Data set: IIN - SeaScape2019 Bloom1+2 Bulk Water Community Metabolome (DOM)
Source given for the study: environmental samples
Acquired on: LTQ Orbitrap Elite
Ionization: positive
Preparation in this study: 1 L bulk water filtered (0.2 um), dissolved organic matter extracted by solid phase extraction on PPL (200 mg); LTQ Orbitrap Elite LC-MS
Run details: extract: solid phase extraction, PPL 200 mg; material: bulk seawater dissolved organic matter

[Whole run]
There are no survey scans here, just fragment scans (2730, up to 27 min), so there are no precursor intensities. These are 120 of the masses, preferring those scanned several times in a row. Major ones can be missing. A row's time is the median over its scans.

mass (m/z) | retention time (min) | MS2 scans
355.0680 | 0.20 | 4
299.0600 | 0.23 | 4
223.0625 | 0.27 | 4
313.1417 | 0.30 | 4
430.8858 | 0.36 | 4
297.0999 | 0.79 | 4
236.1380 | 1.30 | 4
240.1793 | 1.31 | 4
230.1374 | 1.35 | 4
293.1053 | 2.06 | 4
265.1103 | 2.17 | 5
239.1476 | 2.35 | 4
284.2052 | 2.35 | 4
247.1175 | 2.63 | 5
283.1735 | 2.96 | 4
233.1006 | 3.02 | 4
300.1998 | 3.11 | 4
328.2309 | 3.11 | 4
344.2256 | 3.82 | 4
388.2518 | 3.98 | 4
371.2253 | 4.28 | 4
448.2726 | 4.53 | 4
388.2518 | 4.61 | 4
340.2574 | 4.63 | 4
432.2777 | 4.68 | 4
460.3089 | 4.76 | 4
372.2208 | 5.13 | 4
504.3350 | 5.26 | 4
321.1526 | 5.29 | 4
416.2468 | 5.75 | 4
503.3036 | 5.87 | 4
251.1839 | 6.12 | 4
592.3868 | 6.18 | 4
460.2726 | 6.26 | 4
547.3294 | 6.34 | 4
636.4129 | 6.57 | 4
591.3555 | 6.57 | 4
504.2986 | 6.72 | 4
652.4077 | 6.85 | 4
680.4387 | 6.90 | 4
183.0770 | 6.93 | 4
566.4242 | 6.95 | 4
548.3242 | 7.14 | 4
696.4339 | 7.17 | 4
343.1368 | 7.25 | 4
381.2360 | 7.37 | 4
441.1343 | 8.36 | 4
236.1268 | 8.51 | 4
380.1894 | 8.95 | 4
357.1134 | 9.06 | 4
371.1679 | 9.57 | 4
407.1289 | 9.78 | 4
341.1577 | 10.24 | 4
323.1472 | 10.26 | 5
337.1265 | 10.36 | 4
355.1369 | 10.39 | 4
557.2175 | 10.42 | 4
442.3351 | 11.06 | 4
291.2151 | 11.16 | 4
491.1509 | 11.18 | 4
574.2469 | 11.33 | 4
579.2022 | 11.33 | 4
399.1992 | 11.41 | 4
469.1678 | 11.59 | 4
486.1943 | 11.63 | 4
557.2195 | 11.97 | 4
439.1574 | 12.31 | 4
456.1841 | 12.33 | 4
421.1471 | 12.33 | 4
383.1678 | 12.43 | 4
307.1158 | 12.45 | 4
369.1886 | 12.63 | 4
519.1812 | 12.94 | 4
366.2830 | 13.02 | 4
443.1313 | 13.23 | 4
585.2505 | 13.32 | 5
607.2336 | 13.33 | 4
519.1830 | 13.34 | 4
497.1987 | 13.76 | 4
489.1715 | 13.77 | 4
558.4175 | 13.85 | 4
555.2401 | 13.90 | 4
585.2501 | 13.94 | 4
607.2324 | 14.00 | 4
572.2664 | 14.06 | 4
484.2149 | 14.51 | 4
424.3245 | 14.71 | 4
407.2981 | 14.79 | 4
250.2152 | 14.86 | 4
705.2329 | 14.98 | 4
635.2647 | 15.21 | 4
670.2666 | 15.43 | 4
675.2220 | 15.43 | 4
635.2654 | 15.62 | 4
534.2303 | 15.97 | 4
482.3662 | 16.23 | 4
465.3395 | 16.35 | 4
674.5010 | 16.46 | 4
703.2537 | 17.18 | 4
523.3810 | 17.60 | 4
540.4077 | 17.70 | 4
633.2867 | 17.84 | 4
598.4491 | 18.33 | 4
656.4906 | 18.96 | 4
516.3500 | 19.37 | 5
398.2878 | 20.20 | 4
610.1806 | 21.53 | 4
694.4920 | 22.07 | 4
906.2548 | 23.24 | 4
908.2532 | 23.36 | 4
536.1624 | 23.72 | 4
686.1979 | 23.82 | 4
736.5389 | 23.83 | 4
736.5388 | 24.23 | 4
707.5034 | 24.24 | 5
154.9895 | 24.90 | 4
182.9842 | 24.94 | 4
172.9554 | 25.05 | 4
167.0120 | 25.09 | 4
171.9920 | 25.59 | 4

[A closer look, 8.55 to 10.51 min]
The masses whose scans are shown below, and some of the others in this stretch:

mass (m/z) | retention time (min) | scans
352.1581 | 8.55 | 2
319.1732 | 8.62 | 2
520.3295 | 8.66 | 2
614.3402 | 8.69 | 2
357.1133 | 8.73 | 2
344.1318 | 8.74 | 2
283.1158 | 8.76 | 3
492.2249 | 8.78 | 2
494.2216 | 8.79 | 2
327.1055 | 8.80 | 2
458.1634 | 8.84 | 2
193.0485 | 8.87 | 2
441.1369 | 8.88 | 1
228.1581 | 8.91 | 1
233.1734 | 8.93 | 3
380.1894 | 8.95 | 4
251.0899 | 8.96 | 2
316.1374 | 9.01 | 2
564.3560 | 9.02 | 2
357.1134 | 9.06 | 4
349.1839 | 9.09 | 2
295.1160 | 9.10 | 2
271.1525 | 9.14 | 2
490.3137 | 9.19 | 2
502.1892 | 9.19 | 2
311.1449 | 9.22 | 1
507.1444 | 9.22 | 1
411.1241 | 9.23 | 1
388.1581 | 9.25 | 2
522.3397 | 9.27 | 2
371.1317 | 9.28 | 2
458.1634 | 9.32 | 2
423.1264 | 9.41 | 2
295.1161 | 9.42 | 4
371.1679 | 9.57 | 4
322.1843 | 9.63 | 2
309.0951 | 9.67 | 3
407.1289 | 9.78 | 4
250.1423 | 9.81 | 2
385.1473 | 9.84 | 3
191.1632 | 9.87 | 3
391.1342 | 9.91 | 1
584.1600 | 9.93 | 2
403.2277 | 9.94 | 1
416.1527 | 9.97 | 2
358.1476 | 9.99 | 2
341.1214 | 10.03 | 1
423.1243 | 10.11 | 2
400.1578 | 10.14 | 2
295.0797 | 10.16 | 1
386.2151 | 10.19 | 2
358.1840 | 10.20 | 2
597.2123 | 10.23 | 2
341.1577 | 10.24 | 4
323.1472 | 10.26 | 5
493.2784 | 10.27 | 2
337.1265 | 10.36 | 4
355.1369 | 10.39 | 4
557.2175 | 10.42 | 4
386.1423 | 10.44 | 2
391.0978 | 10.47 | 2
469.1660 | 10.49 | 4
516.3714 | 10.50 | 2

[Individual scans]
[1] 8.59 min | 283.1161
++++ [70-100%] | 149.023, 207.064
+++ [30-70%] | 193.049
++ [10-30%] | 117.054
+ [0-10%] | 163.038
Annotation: Ion C14H19O6+, likely [M+H]+ of C14H18O6; structure open.
Peaks:
- 117.054: C5H9O3+ (loss of C9H10O3)
- 149.023: C8H5O3+ (loss of C6H14O3)
- 163.038: C9H7O3+ (loss of C5H12O3)
- 193.049: C10H9O4+ (loss of C4H10O2)
- 207.064: C11H11O4+ (loss of C3H8O2)
Candidates for C14H18O6 [M+H]+, with the chance of each:
- Bis(2-methoxyethyl) phthalate, COCCOC(=O)c1ccccc1C(=O)OCCOC, p=29%
- bis(2-hydroxypropyl) benzene-1,2-dicarboxylate, CC(O)COC(=O)c1ccccc1C(=O)OCC(C)O, p=20%
- bis(3-hydroxypropyl) benzene-1,2-dicarboxylate, O=C(OCCCO)c1ccccc1C(=O)OCCCO, p=10%
- none of these, p=41%

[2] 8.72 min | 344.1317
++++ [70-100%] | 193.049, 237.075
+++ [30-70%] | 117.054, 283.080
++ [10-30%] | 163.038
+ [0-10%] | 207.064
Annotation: Ion C15H22NO8+, likely [M+NH4]+ of C15H18O8; structure open.
Peaks:
- 117.054: C5H9O3+
- 163.038: C9H7O3+ (loss of C6H15NO5)
- 193.049: C10H9O4+ (loss of C5H13NO4)
- 207.064: C11H11O4+ (loss of C4H11NO4)
- 237.075: C12H13O5+ (loss of C3H9NO3)
- 283.080: C13H15O7+ (loss of C2H7NO)

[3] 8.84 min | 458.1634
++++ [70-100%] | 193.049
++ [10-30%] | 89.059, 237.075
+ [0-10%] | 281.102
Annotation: The ion is C20H28NO11+.
Peaks:
- 89.059: C4H9O2+
- 193.049: C10H9O4+
- 237.075: C12H13O5+
- 281.102: C14H17O6+ (loss of C6H11NO5)

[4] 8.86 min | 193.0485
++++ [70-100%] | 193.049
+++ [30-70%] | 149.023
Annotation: The ion is C10H9O4+.
Peaks:
- 149.023: C8H5O3+ (loss of C2H4O)
- 193.049: C10H9O4+ precursor
Candidates, with the chance of each:
- 4-[(2-hydroxyethoxy)carbonyl]benzoic acid, O=C(O)c1ccc(C(=O)OCCO)cc1 as [M+H-H2O]+, p=14%
- 3,4-dihydro-2,5-benzodioxocine-1,6-dione, O=C1OCCOC(=O)c2ccccc21 as [M+H]+, p=9%
- 3,6-dioxabicyclo[6.3.1]dodeca-1(12),8,10-triene-2,7-dione, O=C1OCCOC(=O)c2cccc1c2 as [M+H]+, p=7%
- 3,6-dioxabicyclo[6.2.2]dodeca-1(10),8,11-triene-2,7-dione, O=C1OCCOC(=O)c2ccc1cc2 as [M+H]+, p=5%
- none of these, p=65%

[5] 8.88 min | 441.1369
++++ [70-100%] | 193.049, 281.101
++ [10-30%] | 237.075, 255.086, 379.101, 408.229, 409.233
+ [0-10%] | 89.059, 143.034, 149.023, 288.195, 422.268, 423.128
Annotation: The ion is C20H25O11+.
Peaks:
- 89.059: C4H9O2+
- 143.034: C6H7O4+
- 149.023: C8H5O3+
- 193.049: C10H9O4+
- 237.075: C12H13O5+
- 255.086: C12H15O6+ (loss of C8H10O5)
- 281.101: C14H17O6+ (loss of C6H8O5)
- 379.101: C18H19O9+ (loss of C2H6O2)
- 423.128: C20H23O10+ (loss of H2O)

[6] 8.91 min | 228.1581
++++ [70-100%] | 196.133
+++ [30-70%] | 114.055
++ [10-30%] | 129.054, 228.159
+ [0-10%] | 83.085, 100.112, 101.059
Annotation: Ion C12H22NO3+, likely [M+H]+ of C12H21NO3; structure open.
Peaks:
- 83.085: C6H11+ (loss of C6H11NO3)
- 100.112: C6H14N+ (loss of C6H8O3)
- 101.059: C5H9O2+ (loss of C7H13NO)
- 114.055: C5H8NO2+ (loss of C7H14O)
- 129.054: C6H9O3+ (loss of C6H13N)
- 196.133: C11H18NO2+ (loss of CH4O)
- 228.159: C12H22NO3+ precursor
Candidates for C12H21NO3 [M+H]+, with the chance of each:
- COC(=O)CCCC(=O)NC1CCCCC1 (in silico), p=16%
- none of these, p=84%

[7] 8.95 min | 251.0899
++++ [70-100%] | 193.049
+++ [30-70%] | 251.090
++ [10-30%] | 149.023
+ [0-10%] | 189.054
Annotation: The ion is C13H15O5+.
Peaks:
- 149.023: C8H5O3+ (loss of C5H10O2)
- 189.054: C11H9O3+ (loss of C2H6O2)
- 193.049: C10H9O4+ (loss of C3H6O)
- 251.090: C13H15O5+ precursor

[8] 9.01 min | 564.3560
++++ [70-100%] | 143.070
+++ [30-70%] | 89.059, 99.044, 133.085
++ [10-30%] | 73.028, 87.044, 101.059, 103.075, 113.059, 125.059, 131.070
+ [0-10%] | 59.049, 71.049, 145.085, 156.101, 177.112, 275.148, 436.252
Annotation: Ion C24H54NO13+, likely [M+NH4]+ of C24H50O13; structure open.
Peaks:
- 59.049: C3H7O+
- 71.049: C4H7O+
- 73.028: C3H5O2+
- 87.044: C4H7O2+
- 89.059: C4H9O2+
- 99.044: C5H7O2+
- 101.059: C5H9O2+
- 103.075: C5H11O2+
- 113.059: C6H9O2+
- 125.059: C7H9O2+
- 131.070: C6H11O3+
- 133.085: C6H13O3+
- 143.070: C7H11O3+
- 145.085: C7H13O3+
- 156.101: C8H14NO2+
- 177.112: C8H17O4+
- 275.148: C13H23O6+
Candidates for C24H50O13 [M+NH4]+, with the chance of each:
- dodecaethylene glycol, OCCOCCOCCOCCOCCOCCOCCOCCOCCOCCOCCOCCO, p=20%
- none of these, p=80%

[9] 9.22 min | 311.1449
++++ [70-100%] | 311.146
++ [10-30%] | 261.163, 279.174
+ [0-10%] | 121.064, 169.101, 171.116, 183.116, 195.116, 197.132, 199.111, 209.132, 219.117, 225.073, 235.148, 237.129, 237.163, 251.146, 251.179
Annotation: Low-mass fragments fit 171.116 C13H15+, 169.101 C13H13+, 121.064 C8H9O+. Tentative formulas, best first: C20H23OS+, score 0.39. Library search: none.

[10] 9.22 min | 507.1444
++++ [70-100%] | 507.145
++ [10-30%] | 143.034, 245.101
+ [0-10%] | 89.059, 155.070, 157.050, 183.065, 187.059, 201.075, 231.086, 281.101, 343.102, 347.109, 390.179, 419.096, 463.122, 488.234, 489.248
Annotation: Ion C22H28NaO12+, likely [M+Na]+ of C22H28O12; structure open. This ion alone may not settle the call.
Peaks:
- 89.059: C4H9O2+
- 143.034: C6H7O4+
- 155.070: C8H11O3+
- 183.065: C9H11O4+
- 187.059: C8H11O5+
- 201.075: C9H13O5+
- 231.086: C10H15O6+
- 245.101: C11H17O6+
- 281.101: C14H17O6+
- 343.102: C15H19O9+ (loss of C7H9NaO3)
- 347.109: C16H20NaO7+ (loss of C6H8O5)
- 419.096: C20H19O10+
- 507.145: C22H28NaO12+ precursor

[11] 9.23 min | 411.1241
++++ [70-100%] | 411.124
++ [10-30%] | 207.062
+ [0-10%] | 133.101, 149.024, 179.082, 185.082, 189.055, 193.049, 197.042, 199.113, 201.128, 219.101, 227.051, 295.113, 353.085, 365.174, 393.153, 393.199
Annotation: Tentative composition C17H24NaO10+.
Peaks:
- 133.101: C10H13+
- 149.024: C8H5O3+
- 189.055: C11H9O3+
- 193.049: C10H9O4+
- 207.062: C9H12NaO4+
- 219.101: C13H15O3+ (loss of C4H9NaO7)
- 227.051: C8H12NaO6+ (loss of C9H12O4)
- 295.113: C13H20NaO6+ (loss of C4H4O4)
- 411.124: C17H24NaO10+ precursor

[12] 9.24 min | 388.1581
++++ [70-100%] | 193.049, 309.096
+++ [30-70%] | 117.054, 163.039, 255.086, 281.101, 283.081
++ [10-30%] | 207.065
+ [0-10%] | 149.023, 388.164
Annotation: Ion C17H26NO9+, likely [M+NH4]+ of C17H22O9; structure open.
Peaks:
- 117.054: C5H9O3+
- 149.023: C8H5O3+
- 163.039: C9H7O3+
- 193.049: C10H9O4+ (loss of C7H17NO5)
- 207.065: C11H11O4+ (loss of C6H15NO5)
- 255.086: C12H15O6+ (loss of C5H11NO3)
- 281.101: C14H17O6+ (loss of C3H9NO3)
- 283.081: C13H15O7+ (loss of C4H11NO2)
- 309.096: C15H17O7+

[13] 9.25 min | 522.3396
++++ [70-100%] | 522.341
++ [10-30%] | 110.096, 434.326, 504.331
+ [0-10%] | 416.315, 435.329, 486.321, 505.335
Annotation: Tentative composition C29H48NO7+.
Peaks:
- 110.096: C7H12N+
- 416.315: C26H42NO3+ (loss of C3H6O4)
- 434.326: C26H44NO4+ (loss of C3H4O3)
- 486.321: C29H44NO5+ (loss of 2 H2O)
- 504.331: C29H46NO6+ (loss of H2O)
- 522.341: C29H48NO7+ precursor

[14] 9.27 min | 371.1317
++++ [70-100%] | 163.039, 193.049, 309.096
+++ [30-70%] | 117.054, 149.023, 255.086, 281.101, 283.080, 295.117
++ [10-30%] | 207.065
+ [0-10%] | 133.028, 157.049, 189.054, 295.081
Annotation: Appears at about the same time as scan 12, and together they fit one molecule, C17H22O9, as [M+NH4]+ there and [M+H]+ here. That would make the ion C17H23O9+.
Peaks:
- 117.054: C5H9O3+
- 133.028: C8H5O2+
- 149.023: C8H5O3+
- 157.049: C7H9O4+
- 163.039: C9H7O3+
- 189.054: C11H9O3+ (loss of C6H14O6)
- 193.049: C10H9O4+ (loss of C7H14O5)
- 207.065: C11H11O4+ (loss of C6H12O5)
- 255.086: C12H15O6+ (loss of C5H8O3)
- 281.101: C14H17O6+ (loss of C3H6O3)
- 283.080: C13H15O7+ (loss of C4H8O2)
- 295.081: C14H15O7+ (loss of C3H8O2)
- 295.117: C15H19O6+ (loss of C2H4O3)
- 309.096: C15H17O7+ (loss of C2H6O2)

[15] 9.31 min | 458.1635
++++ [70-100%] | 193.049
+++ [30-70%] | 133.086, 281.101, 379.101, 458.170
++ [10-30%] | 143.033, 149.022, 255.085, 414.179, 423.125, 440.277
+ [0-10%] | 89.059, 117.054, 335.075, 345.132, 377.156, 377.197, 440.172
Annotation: Ion C20H28NO11+, likely [M+NH4]+ of C20H24O11; structure open.
Peaks:
- 89.059: C4H9O2+
- 117.054: C5H9O3+
- 133.086: C6H13O3+
- 143.033: C6H7O4+
- 149.022: C8H5O3+
- 193.049: C10H9O4+
- 255.085: C12H15O6+
- 281.101: C14H17O6+ (loss of C6H11NO5)
- 345.132: C19H21O6+
- 379.101: C18H19O9+

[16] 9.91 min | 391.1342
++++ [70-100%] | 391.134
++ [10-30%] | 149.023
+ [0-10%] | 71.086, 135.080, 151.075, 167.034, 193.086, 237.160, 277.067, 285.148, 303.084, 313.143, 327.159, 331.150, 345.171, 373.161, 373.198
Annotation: Ion C18H24NaO8+, likely [M+Na]+ of C18H24O8; structure open.
Peaks:
- 71.086: C5H11+
- 135.080: C9H11O+
- 149.023: C8H5O3+
- 151.075: C9H11O2+
- 167.034: C8H7O4+
- 277.067: C12H14NaO6+ (loss of C6H10O2)
- 303.084: C16H15O6+
- 391.134: C18H24NaO8+ precursor

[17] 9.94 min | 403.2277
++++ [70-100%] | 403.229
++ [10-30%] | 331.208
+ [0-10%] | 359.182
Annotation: Ion C18H36NaO8+, likely [M+Na]+ of C18H36O8; structure open. Class: Carboxylic acids and derivatives.
Peaks:
- 331.208: C15H32NaO6+ (loss of C3H4O2)
- 403.229: C18H36NaO8+ precursor
Candidates for C18H36O8 [M+Na]+, with the chance of each:
- CCC(C)COCCOCCOCCOCCOCCOCCC(=O)O, p=27%
- CCCCCOCCOCCOCCOCCOCCOCCC(=O)O, p=22%
- CC(O)COC(C)COC(C)COC(C)COC(C)COCCC(=O)O, p=5%
- none of these, p=46%

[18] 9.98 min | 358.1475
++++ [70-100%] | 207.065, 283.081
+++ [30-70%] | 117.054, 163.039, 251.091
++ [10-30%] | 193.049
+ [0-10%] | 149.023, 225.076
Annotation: Ion C16H24NO8+, likely [M+NH4]+ of C16H20O8; structure open.
Peaks:
- 117.054: C5H9O3+
- 149.023: C8H5O3+
- 163.039: C9H7O3+ (loss of C7H17NO5)
- 193.049: C10H9O4+ (loss of C6H15NO4)
- 207.065: C11H11O4+ (loss of C5H13NO4)
- 225.076: C11H13O5+ (loss of C5H11NO3)
- 251.091: C13H15O5+ (loss of C3H9NO3)
- 283.081: C13H15O7+ (loss of C3H9NO)

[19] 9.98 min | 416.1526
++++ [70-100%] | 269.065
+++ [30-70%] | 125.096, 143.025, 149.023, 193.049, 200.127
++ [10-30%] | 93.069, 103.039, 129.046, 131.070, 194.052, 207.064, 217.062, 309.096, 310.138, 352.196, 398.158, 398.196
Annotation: The ion is C18H26NO10+.
Peaks:
- 93.069: C7H9+
- 103.039: C4H7O3+
- 125.096: C8H13O+
- 131.070: C6H11O3+
- 149.023: C8H5O3+
- 193.049: C10H9O4+
- 200.127: C10H18NO3+
- 207.064: C11H11O4+
- 269.065: C12H13O7+ (loss of C6H13NO3)
- 309.096: C15H17O7+ (loss of C3H9NO3)

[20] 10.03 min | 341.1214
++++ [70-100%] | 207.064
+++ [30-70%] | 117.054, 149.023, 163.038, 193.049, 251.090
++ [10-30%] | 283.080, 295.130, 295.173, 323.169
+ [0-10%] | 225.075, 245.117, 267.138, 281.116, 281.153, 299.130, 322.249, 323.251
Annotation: Comes out with scan 18, and together they fit one molecule, C16H20O8, as [M+NH4]+ there and [M+H]+ here. So this ion is probably C16H21O8+.
Peaks:
- 117.054: C5H9O3+
- 149.023: C8H5O3+ (loss of C8H16O5)
- 163.038: C9H7O3+ (loss of C7H14O5)
- 193.049: C10H9O4+ (loss of C6H12O4)
- 207.064: C11H11O4+ (loss of C5H10O4)
- 225.075: C11H13O5+ (loss of C5H8O3)
- 245.117: C15H17O3+ (loss of CH4O5)
- 251.090: C13H15O5+ (loss of C3H6O3)
- 283.080: C13H15O7+ (loss of C3H6O)

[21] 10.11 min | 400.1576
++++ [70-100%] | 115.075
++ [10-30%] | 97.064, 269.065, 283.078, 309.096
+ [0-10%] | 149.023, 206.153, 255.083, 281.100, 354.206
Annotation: Ion C18H26NO9+, likely [M+NH4]+ of C18H22O9; structure open.
Peaks:
- 97.064: C6H9O+
- 115.075: C6H11O2+
- 149.023: C8H5O3+
- 206.153: C13H20NO+ (loss of C5H6O8)
- 269.065: C12H13O7+ (loss of C6H13NO2)
- 281.100: C14H17O6+ (loss of C4H9NO3)
- 309.096: C15H17O7+ (loss of C3H9NO2)

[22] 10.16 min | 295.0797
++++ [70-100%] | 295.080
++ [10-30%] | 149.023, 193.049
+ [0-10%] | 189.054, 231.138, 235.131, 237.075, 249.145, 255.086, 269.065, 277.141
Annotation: Precursor ion composition C14H15O7+; no structure assigned.
Peaks:
- 149.023: C8H5O3+ (loss of C6H10O4)
- 189.054: C11H9O3+ (loss of C3H6O4)
- 193.049: C10H9O4+ (loss of C4H6O3)
- 237.075: C12H13O5+ (loss of C2H2O2)
- 269.065: C12H13O7+ (loss of C2H2)
- 295.080: C14H15O7+ precursor

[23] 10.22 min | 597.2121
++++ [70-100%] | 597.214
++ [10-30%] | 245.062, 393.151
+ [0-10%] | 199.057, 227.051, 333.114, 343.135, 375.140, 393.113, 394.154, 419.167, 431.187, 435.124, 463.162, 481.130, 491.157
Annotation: Ion C26H38NaO14+, likely [M+Na]+ of C26H38O14; structure open.
Peaks:
- 199.057: C7H12NaO5+
- 227.051: C8H12NaO6+
- 245.062: C8H14NaO7+
- 333.114: C12H22NaO9+
- 343.135: C14H24NaO8+
- 375.140: C18H24NaO7+
- 393.113: C17H22NaO9+
- 393.151: C18H26NaO8+
- 419.167: C20H28NaO8+ (loss of C6H10O6)
- 431.187: C18H32NaO10+ (loss of C8H6O4)
- 435.124: C19H24NaO10+ (loss of C7H14O4)
- 481.130: C20H26NaO12+ (loss of C6H12O2)
- 597.214: C26H38NaO14+ precursor

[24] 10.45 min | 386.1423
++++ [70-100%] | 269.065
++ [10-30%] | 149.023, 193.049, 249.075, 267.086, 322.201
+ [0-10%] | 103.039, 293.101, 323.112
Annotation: Tentative composition C17H24NO9+.
Peaks:
- 103.039: C4H7O3+
- 149.023: C8H5O3+
- 193.049: C10H9O4+ (loss of C7H15NO5)
- 249.075: C13H13O5+ (loss of C4H11NO4)
- 267.086: C13H15O6+ (loss of C4H9NO3)
- 269.065: C12H13O7+ (loss of C5H11NO2)
- 293.101: C15H17O6+ (loss of C2H7NO3)
- 323.112: C16H19O7+ (loss of CH5NO2)

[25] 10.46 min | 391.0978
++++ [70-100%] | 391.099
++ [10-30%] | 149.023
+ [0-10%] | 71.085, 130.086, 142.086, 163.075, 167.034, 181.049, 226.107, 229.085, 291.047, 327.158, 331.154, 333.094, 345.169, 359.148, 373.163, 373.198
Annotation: Ion C17H20NaO9+, likely [M+Na]+ of C17H20O9; structure open. This ion alone may not settle the call.
Peaks:
- 71.085: C5H11+
- 149.023: C8H5O3+
- 163.075: C10H11O2+
- 167.034: C8H7O4+
- 181.049: C9H9O4+
- 229.085: C14H13O3+ (loss of C3H7NaO6)
- 291.047: C12H12NaO7+ (loss of C5H8O2)
- 333.094: C15H18NaO7+ (loss of C2H2O2)
- 391.099: C17H20NaO9+ precursor

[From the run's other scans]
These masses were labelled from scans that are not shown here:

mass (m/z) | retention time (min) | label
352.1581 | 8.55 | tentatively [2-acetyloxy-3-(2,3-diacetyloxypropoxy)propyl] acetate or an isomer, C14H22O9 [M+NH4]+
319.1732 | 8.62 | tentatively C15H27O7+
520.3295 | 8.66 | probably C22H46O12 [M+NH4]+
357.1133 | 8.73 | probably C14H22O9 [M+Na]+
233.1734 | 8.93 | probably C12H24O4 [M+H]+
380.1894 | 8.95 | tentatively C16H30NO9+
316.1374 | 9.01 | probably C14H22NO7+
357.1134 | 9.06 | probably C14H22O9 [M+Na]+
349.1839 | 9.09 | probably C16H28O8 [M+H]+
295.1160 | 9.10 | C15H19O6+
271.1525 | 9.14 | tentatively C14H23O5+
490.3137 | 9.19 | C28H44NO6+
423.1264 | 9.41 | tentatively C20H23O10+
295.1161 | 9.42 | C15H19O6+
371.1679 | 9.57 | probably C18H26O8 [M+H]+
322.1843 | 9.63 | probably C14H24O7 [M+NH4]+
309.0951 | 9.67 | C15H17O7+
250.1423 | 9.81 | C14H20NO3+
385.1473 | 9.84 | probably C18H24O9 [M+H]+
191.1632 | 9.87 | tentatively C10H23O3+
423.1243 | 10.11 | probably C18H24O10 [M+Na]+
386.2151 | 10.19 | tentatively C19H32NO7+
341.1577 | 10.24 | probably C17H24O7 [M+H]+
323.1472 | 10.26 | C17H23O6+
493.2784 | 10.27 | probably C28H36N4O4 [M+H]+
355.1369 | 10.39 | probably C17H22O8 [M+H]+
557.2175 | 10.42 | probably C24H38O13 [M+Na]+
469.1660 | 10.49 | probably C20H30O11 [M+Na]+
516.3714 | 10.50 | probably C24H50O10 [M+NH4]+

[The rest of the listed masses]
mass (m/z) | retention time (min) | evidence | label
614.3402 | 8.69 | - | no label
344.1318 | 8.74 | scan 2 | probably C15H18O8 [M+NH4]+
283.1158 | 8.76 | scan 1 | probably C14H18O6 [M+H]+
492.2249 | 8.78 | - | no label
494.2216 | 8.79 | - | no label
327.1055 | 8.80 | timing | probably [M+H]+ of the molecule that gives 344.1318 (C15H18O8)
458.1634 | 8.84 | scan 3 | C20H28NO11+
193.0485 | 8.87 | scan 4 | C10H9O4+
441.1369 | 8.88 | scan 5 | C20H25O11+
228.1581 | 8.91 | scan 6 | probably C12H21NO3 [M+H]+
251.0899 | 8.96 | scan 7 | C13H15O5+
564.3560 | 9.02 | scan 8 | probably C24H50O13 [M+NH4]+
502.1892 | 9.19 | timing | probably [M+NH4]+ of the molecule that gives 507.1444 (C22H28O12)
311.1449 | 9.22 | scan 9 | no label
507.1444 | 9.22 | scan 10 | probably C22H28O12 [M+Na]+
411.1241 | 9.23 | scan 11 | tentatively C17H24NaO10+
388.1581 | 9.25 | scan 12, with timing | probably [M+NH4]+ of the molecule that gives 371.1317 (C17H22O9)
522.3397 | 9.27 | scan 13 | tentatively C29H48NO7+
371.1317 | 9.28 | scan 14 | probably C17H22O9 [M+H]+
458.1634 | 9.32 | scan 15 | probably C20H24O11 [M+NH4]+
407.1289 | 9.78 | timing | probably [M+Na]+ of the molecule that gives 385.1473 (C18H24O9)
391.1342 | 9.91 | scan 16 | probably C18H24O8 [M+Na]+
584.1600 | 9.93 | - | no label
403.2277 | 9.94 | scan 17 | probably C18H36O8 [M+Na]+
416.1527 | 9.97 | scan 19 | C18H26NO10+
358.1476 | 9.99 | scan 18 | probably C16H20O8 [M+NH4]+
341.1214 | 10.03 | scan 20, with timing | probably [M+H]+ of the molecule that gives 358.1476 (C16H20O8)
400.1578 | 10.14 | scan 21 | probably C18H22O9 [M+NH4]+
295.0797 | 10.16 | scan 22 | C14H15O7+
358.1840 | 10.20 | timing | probably [M+NH4]+ of the molecule that gives 341.1577 (C17H24O7)
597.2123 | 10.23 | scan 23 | probably C26H38O14 [M+Na]+
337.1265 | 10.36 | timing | probably [M+H-H2O]+ of the molecule that gives 355.1369 (C17H22O8)
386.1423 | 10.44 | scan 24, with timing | probably [M+NH4]+ of the molecule that gives 391.0978 (C17H20O9)
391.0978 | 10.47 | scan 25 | probably C17H20O9 [M+Na]+

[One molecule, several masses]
- At 8.74 min, 2 masses probably come from one molecule, C15H18O8: 344.1318 [M+NH4]+ and 327.1055 [M+H]+.
- At 9.22 min, 2 masses probably come from one molecule, C22H28O12: 507.1444 [M+Na]+ and 502.1892 [M+NH4]+.
- At 9.28 min, 2 masses probably come from one molecule, C17H22O9: 371.1317 [M+H]+ and 388.1581 [M+NH4]+.
- At 9.84 min, 2 masses probably come from one molecule, C18H24O9: 385.1473 [M+H]+ and 407.1289 [M+Na]+.
- At 9.99 min, 2 masses probably come from one molecule, C16H20O8: 358.1476 [M+NH4]+ and 341.1214 [M+H]+.
- At 10.24 min, 2 masses probably come from one molecule, C17H24O7: 341.1577 [M+H]+ and 358.1840 [M+NH4]+.
- At 10.39 min, 2 masses probably come from one molecule, C17H22O8: 355.1369 [M+H]+ and 337.1265 [M+H-H2O]+.
- At 10.47 min, 2 masses probably come from one molecule, C17H20O9: 391.0978 [M+Na]+ and 386.1423 [M+NH4]+.